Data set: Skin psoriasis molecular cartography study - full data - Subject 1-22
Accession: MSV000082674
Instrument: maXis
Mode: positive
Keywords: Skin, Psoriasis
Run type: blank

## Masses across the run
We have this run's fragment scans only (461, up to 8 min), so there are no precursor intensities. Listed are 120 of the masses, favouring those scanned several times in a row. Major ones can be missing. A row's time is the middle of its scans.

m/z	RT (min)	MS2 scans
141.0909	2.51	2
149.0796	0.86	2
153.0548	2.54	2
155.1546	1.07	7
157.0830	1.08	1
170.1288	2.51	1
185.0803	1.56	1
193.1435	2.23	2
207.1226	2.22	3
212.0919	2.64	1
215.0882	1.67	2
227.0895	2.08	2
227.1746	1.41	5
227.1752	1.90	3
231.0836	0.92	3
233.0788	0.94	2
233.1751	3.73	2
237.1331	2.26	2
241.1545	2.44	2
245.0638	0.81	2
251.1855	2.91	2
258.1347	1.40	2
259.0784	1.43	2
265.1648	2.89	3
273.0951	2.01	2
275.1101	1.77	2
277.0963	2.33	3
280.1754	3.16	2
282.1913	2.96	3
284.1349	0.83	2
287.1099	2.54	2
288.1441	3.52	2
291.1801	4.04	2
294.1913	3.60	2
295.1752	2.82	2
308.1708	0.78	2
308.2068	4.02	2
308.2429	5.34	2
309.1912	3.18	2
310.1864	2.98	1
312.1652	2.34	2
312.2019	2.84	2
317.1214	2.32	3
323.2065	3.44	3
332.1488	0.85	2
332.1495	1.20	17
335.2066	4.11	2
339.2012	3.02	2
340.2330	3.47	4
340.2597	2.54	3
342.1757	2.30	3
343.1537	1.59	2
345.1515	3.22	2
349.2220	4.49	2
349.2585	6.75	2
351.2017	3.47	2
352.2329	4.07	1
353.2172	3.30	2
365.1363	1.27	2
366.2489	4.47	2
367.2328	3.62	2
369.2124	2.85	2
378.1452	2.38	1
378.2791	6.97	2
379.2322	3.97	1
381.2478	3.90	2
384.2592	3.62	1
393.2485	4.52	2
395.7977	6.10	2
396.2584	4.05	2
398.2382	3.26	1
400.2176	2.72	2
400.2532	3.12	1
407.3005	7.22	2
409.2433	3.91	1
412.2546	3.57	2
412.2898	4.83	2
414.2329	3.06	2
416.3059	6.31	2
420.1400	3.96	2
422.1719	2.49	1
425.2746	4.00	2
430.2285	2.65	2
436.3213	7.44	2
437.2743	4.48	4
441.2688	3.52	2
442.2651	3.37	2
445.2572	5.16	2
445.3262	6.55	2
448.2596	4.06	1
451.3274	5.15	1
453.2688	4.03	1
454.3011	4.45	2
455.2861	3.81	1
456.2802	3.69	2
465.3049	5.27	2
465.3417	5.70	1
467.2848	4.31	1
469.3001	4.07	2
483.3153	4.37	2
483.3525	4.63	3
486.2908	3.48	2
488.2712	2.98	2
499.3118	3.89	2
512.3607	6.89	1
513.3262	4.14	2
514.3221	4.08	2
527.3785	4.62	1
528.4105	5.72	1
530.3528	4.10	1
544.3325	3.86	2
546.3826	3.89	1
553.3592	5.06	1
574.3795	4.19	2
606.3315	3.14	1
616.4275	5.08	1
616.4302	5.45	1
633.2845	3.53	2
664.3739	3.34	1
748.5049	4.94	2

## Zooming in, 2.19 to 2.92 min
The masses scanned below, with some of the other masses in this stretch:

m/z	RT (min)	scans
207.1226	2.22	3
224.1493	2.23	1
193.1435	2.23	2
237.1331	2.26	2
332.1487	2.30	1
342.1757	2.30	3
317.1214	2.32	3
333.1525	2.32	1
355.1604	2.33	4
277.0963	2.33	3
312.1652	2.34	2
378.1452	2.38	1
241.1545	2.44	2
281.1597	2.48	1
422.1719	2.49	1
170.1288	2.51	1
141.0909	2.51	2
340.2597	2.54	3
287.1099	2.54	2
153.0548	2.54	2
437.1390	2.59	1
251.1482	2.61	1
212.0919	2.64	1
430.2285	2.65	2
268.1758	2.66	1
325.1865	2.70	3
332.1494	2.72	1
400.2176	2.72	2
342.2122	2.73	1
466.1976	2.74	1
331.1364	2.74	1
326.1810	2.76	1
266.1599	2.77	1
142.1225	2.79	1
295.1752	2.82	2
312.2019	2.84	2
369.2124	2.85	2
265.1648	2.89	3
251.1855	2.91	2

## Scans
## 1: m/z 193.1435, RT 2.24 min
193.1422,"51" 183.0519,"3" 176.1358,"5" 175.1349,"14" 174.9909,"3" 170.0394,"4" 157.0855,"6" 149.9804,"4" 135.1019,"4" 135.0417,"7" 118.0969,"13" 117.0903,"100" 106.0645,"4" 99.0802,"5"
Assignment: Best ion formula, uncertain: C9H21O4+. This scan alone may not settle the call.
Peak assignments: 193.1422 C9H21O4+ precursor | 135.1019 C6H15O3+ (C3H6O lost) | 117.0903 C6H13O2+ (C3H8O2 lost) | 99.0802 C6H11O+

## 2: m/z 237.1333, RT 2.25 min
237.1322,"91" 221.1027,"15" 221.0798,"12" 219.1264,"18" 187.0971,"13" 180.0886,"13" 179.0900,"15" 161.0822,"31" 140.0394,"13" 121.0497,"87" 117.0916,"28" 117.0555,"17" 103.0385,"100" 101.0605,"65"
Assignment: Best ion formula, uncertain: C10H21O6+.
Peak assignments: 237.1322 C10H21O6+ precursor | 221.1027 C9H17O6+ (CH4 lost) | 187.0971 C9H15O4+ | 179.0900 C7H15O5+ (C3H6O lost) | 121.0497 C4H9O4+ | 117.0916 C6H13O2+ | 117.0555 C5H9O3+ | 103.0385 C4H7O3+ | 101.0605 C5H9O2+

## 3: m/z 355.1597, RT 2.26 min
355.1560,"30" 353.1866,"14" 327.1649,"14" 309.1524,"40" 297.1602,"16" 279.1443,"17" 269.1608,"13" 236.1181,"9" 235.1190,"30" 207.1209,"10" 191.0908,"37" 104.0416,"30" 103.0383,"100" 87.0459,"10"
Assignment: Best ion formula, uncertain: C14H27O10+.
Ranked candidates for C14H26O10 [M+H]+: O=C(O)OCCCOCCOCCOCCOCCCOC(=O)O 15% | COCCOC(=O)OCCOC(C)COCCOC(=O)OCCO 8% | CC(O)COC(=O)OCCOC(C)COCCOC(=O)OCCO 6% | other 71%
Peak assignments: 355.1560 C14H27O10+ precursor | 327.1649 C13H27O9+ (CO lost) | 309.1524 C13H25O8+ (CH2O2 lost) | 279.1443 C12H23O7+ (C2H4O3 lost) | 269.1608 C11H25O7+ (C3H2O3 lost) | 235.1190 C10H19O6+ | 207.1209 C9H19O5+ | 191.0908 C8H15O5+ | 103.0383 C4H7O3+

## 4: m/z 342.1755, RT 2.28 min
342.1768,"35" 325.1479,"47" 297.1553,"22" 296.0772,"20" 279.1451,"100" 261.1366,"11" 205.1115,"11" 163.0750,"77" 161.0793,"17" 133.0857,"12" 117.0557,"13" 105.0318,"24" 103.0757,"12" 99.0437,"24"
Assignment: Best ion formula, uncertain: C13H28NO9+.
Peak assignments: 342.1768 C13H28NO9+ precursor | 325.1479 C13H25O9+ (NH3 lost) | 297.1553 C12H25O8+ (CH3NO lost) | 279.1451 C12H23O7+ (CH5NO2 lost) | 163.0750 C10H11O2+ | 133.0857 C6H13O3+ | 117.0557 C5H9O3+ | 103.0757 C5H11O2+ | 99.0437 C5H7O2+

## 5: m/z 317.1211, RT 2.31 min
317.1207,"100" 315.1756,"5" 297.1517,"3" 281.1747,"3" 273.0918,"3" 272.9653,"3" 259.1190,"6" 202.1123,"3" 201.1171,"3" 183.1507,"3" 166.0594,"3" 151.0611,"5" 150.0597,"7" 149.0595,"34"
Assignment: Best ion formula, uncertain: C14H21O8+. This scan alone may not settle the call.
Peak assignments: 317.1207 C14H21O8+ precursor | 259.1190 C12H19O6+ (C2H2O2 lost) | 149.0595 C9H9O2+

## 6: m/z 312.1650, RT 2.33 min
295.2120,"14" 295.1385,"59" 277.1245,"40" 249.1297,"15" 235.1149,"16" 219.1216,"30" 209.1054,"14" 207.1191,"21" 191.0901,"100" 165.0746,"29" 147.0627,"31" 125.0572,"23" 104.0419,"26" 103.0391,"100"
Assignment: Ion C12H26NO8+, likely [M+NH4]+ of C12H22O8; structure open. Class: Carboxylic acids and derivatives. This scan alone may not settle the call.
Ranked candidates for C12H22O8 [M+NH4]+: O=CCOCCOCCOCCOCCOCC(=O)O 24% | CC(=O)OCCOCCOCCOCCOCC(=O)O 5% | other 71%
Peak assignments: 295.1385 C12H23O8+ (NH3 lost) | 219.1216 C10H19O5+ (C2H7NO3 lost) | 209.1054 C11H15NO3+• | 191.0901 C8H15O5+ | 165.0746 C6H13O5+ | 103.0391 C4H7O3+

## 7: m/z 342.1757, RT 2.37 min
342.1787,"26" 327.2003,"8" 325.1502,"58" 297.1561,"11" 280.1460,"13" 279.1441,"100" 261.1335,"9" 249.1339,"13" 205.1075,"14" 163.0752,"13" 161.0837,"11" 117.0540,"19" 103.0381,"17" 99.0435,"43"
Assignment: Ion C13H28NO9+, likely [M+NH4]+ of C13H24O9; structure open.
Peak assignments: 342.1787 C13H28NO9+ precursor | 325.1502 C13H25O9+ (NH3 lost) | 297.1561 C12H25O8+ (CH3NO lost) | 279.1441 C12H23O7+ (CH5NO2 lost) | 261.1335 C12H21O6+ | 249.1339 C11H21O6+ (C2H7NO3 lost) | 205.1075 C9H17O5+ | 163.0752 C10H11O2+ | 161.0837 C10H11NO+• | 117.0540 C5H9O3+ | 103.0381 C4H7O3+ | 99.0435 C5H7O2+

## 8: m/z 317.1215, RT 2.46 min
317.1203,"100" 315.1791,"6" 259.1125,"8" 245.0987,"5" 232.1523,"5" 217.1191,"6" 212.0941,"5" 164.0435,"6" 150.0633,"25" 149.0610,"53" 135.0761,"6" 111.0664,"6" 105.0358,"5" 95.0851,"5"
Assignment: Comes out with scan 6, and together they fit one molecule, C12H22O8, as [M+NH4]+ there and [M+Na]+ here. From this scan alone: Best ion formula, uncertain: C14H21O8+. The call may need more than this one scan.

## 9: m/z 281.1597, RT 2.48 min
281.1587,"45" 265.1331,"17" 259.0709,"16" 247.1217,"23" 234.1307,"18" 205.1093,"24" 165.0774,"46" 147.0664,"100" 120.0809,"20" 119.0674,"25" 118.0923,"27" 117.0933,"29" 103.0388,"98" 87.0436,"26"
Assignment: By mass alone: 120.0809 C8H10N+, 103.0388 C4H7O3+, 87.0436 C4H7O2+.

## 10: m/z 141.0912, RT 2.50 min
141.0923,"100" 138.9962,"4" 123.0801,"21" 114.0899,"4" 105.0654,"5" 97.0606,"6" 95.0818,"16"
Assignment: Best ion formula, uncertain: C8H13O2+. This scan alone may not settle the call.

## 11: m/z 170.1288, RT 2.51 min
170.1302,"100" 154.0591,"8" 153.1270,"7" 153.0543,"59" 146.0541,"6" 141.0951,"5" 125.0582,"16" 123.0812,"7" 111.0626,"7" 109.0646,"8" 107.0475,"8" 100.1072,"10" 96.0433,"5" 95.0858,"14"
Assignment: By mass alone: 123.0812 C8H11O+, 95.0858 C7H11+.

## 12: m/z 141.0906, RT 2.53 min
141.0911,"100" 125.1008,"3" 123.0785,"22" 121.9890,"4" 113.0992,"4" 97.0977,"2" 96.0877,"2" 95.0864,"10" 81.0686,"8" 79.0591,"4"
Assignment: The ion is C8H13O2+. This scan alone may not settle the call.

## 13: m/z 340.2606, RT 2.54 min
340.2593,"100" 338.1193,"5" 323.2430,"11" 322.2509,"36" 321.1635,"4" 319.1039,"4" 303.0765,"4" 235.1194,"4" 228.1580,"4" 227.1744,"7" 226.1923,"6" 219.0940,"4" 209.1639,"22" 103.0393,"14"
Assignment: Best ion formula, uncertain: C18H34N3O3+. The call may need more than this one scan.
Ranked candidates for C18H33N3O3 [M+H]+: O=C1CCCCCNC(=O)CCCCCNC(=O)CCCCCN1 32% | other 68%
Peak assignments: 340.2593 C18H34N3O3+ precursor | 322.2509 C18H32N3O2+ (H2O lost) | 228.1580 C12H22NO3+ | 227.1744 C12H23N2O2+ | 209.1639 C12H21N2O+ | 103.0393 C4H7O3+

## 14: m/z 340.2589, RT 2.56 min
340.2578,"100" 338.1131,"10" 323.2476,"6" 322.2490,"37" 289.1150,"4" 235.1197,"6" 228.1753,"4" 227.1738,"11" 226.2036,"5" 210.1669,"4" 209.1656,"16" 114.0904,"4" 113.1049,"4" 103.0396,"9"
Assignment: Best ion formula, uncertain: C18H34N3O3+.
Peak assignments: 340.2578 C18H34N3O3+ precursor | 322.2490 C18H32N3O2+ (H2O lost) | 227.1738 C12H23N2O2+ | 209.1656 C12H21N2O+ | 114.0904 C6H12NO+ | 103.0396 C4H7O3+

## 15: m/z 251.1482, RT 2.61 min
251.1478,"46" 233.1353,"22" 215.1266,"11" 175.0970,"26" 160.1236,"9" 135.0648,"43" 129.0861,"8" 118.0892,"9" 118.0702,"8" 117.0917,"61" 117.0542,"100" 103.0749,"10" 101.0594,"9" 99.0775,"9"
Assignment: Best ion formula, uncertain: C11H23O6+.
Peak assignments: 251.1478 C11H23O6+ precursor | 215.1266 C11H19O4+ (2 H2O lost) | 175.0970 C8H15O4+ (C3H8O2 lost) | 135.0648 C5H11O4+ | 117.0917 C6H13O2+ | 117.0542 C5H9O3+ | 103.0749 C5H11O2+ | 101.0594 C5H9O2+

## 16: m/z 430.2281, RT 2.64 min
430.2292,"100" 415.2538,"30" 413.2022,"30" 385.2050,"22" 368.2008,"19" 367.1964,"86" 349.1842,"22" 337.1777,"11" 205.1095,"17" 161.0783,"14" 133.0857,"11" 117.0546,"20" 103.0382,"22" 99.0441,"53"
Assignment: Ion C17H36NO11+, likely [M+NH4]+ of C17H32O11; structure open.
Peak assignments: 430.2292 C17H36NO11+ precursor | 413.2022 C17H33O11+ (NH3 lost) | 385.2050 C16H33O10+ (CH3NO lost) | 367.1964 C16H31O9+ (CH5NO2 lost) | 349.1842 C16H29O8+ | 205.1095 C12H15NO2+• | 133.0857 C6H13O3+ | 117.0546 C5H9O3+ | 103.0382 C4H7O3+ | 99.0441 C5H7O2+

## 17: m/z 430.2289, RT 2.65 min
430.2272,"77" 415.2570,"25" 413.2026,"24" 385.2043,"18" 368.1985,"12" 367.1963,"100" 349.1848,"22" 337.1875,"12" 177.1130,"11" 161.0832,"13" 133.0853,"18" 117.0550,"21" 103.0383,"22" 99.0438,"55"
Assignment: Ion C17H36NO11+, likely [M+NH4]+ of C17H32O11; structure open.
Peak assignments: 430.2272 C17H36NO11+ precursor | 413.2026 C17H33O11+ (NH3 lost) | 385.2043 C16H33O10+ (CH3NO lost) | 367.1963 C16H31O9+ (CH5NO2 lost) | 349.1848 C16H29O8+ | 337.1875 C15H29O8+ (C2H7NO3 lost) | 177.1130 C8H17O4+ | 161.0832 C10H11NO+• | 133.0853 C6H13O3+ | 117.0550 C5H9O3+ | 103.0383 C4H7O3+ | 99.0438 C5H7O2+

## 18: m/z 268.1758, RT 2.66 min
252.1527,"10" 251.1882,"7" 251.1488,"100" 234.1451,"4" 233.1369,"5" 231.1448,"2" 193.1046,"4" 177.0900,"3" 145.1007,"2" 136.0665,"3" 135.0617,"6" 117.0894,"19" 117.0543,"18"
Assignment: Best ion formula, uncertain: C11H26NO6+. This ion alone may not settle the call.
Peak assignments: 251.1488 C11H23O6+ (NH3 lost) | 233.1369 C11H21O5+ (H2O + NH3 lost) | 117.0543 C5H9O3+

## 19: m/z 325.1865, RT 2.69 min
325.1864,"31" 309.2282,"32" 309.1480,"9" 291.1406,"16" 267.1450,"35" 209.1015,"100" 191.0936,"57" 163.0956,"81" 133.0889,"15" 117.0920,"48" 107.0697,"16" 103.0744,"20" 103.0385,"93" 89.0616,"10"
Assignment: Possibly a dimer of the ion at 163.0956. By mass alone: 117.0920 C6H13O2+, 107.0697 C4H11O3+, 103.0385 C4H7O3+. Formula candidates: C14H29O8+ 0.38; C15H25N4O4+ 0.17.

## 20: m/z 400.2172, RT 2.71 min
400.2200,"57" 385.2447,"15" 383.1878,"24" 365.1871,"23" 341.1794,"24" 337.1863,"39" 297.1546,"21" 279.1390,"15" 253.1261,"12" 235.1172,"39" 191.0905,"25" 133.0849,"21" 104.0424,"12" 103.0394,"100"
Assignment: Best ion formula, uncertain: C16H34NO10+.
Peak assignments: 400.2200 C16H34NO10+ precursor | 383.1878 C16H31O10+ (NH3 lost) | 341.1794 C14H29O9+ (C2H5NO lost) | 337.1863 C15H29O8+ (CH5NO2 lost) | 297.1546 C12H25O8+ | 253.1261 C10H21O7+ | 235.1172 C10H19O6+ | 191.0905 C8H15O5+ | 133.0849 C6H13O3+ | 103.0394 C4H7O3+

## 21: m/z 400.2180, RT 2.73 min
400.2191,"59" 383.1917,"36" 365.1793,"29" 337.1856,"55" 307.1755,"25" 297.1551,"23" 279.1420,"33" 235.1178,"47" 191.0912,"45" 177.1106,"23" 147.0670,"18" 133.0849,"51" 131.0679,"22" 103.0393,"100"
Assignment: Best ion formula, uncertain: C16H34NO10+.
Peak assignments: 400.2191 C16H34NO10+ precursor | 383.1917 C16H31O10+ (NH3 lost) | 365.1793 C16H29O9+ (H2O + NH3 lost) | 337.1856 C15H29O8+ (CH5NO2 lost) | 307.1755 C14H27O7+ (C2H7NO3 lost) | 297.1551 C12H25O8+ | 279.1420 C12H23O7+ | 235.1178 C10H19O6+ | 191.0912 C8H15O5+ | 177.1106 C8H17O4+ | 133.0849 C6H13O3+ | 103.0393 C4H7O3+

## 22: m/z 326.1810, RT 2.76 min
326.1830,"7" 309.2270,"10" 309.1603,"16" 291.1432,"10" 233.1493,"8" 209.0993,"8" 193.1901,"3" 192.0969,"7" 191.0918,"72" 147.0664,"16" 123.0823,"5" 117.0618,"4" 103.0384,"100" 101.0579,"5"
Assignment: Mass differences fit H2O + NH3 to 291.1432. By mass alone: 103.0384 C4H7O3+. Formula candidates: C13H28NO8+ 0.25.

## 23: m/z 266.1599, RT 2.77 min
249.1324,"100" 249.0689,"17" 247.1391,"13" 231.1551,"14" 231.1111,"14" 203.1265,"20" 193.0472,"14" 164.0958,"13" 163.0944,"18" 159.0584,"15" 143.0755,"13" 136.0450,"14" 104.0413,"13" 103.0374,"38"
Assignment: Mass differences fit NH3 to 249.1324.

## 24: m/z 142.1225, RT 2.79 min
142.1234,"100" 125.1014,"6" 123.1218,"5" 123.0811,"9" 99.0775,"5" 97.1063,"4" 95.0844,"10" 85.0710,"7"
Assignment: The ion is C8H16NO+.

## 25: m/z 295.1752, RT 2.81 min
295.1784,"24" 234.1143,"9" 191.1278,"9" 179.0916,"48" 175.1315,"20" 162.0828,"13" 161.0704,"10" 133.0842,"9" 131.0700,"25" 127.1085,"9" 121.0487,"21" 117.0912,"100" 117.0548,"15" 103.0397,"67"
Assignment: Ion C13H27O7+, likely [M+H]+ of C13H26O7; structure open. This scan alone may not settle the call.
Peak assignments: 191.1278 C9H19O4+ | 179.0916 C7H15O5+ | 121.0487 C4H9O4+ | 117.0912 C6H13O2+ | 117.0548 C5H9O3+ | 103.0397 C4H7O3+

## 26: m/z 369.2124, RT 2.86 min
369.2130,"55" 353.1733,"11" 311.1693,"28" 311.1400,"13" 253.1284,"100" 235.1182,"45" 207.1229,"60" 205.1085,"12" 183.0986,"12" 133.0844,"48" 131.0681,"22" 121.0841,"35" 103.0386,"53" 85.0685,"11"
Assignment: By mass alone: 103.0386 C4H7O3+.

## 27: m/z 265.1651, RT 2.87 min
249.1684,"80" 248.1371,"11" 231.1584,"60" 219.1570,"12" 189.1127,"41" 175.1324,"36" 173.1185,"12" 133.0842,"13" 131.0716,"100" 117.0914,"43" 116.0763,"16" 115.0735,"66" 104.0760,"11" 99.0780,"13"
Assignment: Mass differences fit NH3 to 248.1371.

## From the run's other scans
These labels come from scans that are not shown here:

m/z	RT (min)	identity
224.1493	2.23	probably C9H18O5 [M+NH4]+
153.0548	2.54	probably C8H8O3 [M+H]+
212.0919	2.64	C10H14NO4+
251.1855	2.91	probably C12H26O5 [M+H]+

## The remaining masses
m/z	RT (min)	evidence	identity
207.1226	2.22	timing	probably [M+H]+ of the molecule that gives 224.1493 (C9H18O5)
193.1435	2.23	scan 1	tentatively C9H21O4+
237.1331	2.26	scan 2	tentatively C10H21O6+
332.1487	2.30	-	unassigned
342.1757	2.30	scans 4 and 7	probably C13H24O9 [M+NH4]+
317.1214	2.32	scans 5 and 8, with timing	tentatively C14H21O8+, though it may just be [M+Na]+ of the molecule that gives 312.1652 (C12H22O8)
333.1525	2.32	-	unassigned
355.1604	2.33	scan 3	tentatively C14H27O10+
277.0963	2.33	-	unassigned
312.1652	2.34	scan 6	probably C12H22O8 [M+NH4]+
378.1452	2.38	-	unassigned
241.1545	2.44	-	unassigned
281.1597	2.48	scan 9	unassigned
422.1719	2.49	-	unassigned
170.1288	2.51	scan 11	unassigned
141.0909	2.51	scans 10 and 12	tentatively C8H13O2+
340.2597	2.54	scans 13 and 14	tentatively C18H34N3O3+
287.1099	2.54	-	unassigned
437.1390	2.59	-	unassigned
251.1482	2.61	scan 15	tentatively C11H23O6+, in a PEG-type series, so probably a contaminant
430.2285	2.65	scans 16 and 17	probably C17H32O11 [M+NH4]+
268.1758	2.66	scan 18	tentatively C11H26NO6+
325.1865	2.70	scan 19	unassigned
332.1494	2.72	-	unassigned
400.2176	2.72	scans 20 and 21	tentatively C16H34NO10+
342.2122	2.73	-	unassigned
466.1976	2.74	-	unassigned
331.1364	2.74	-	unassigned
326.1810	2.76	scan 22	unassigned
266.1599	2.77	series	probably a PEG-type polymer or detergent, in a series 44.026 Da apart in neutral mass
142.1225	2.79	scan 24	probably C8H16NO+
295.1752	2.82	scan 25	probably C13H26O7 [M+H]+, in a PEG-type series, so probably a contaminant
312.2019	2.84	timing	probably [M+NH4]+ of the molecule that gives 295.1752 (C13H26O7), in a PEG-type series, so probably a contaminant
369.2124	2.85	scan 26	unassigned
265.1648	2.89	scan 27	unassigned

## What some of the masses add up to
- At 2.23 min, 2 masses probably come from one molecule, C9H18O5: 224.1493 [M+NH4]+ and 207.1226 [M+H]+.
- At 2.82 min, 2 masses probably come from one molecule, C13H26O7, in a PEG-type series, so probably a contaminant: 295.1752 [M+H]+ and 312.2019 [M+NH4]+.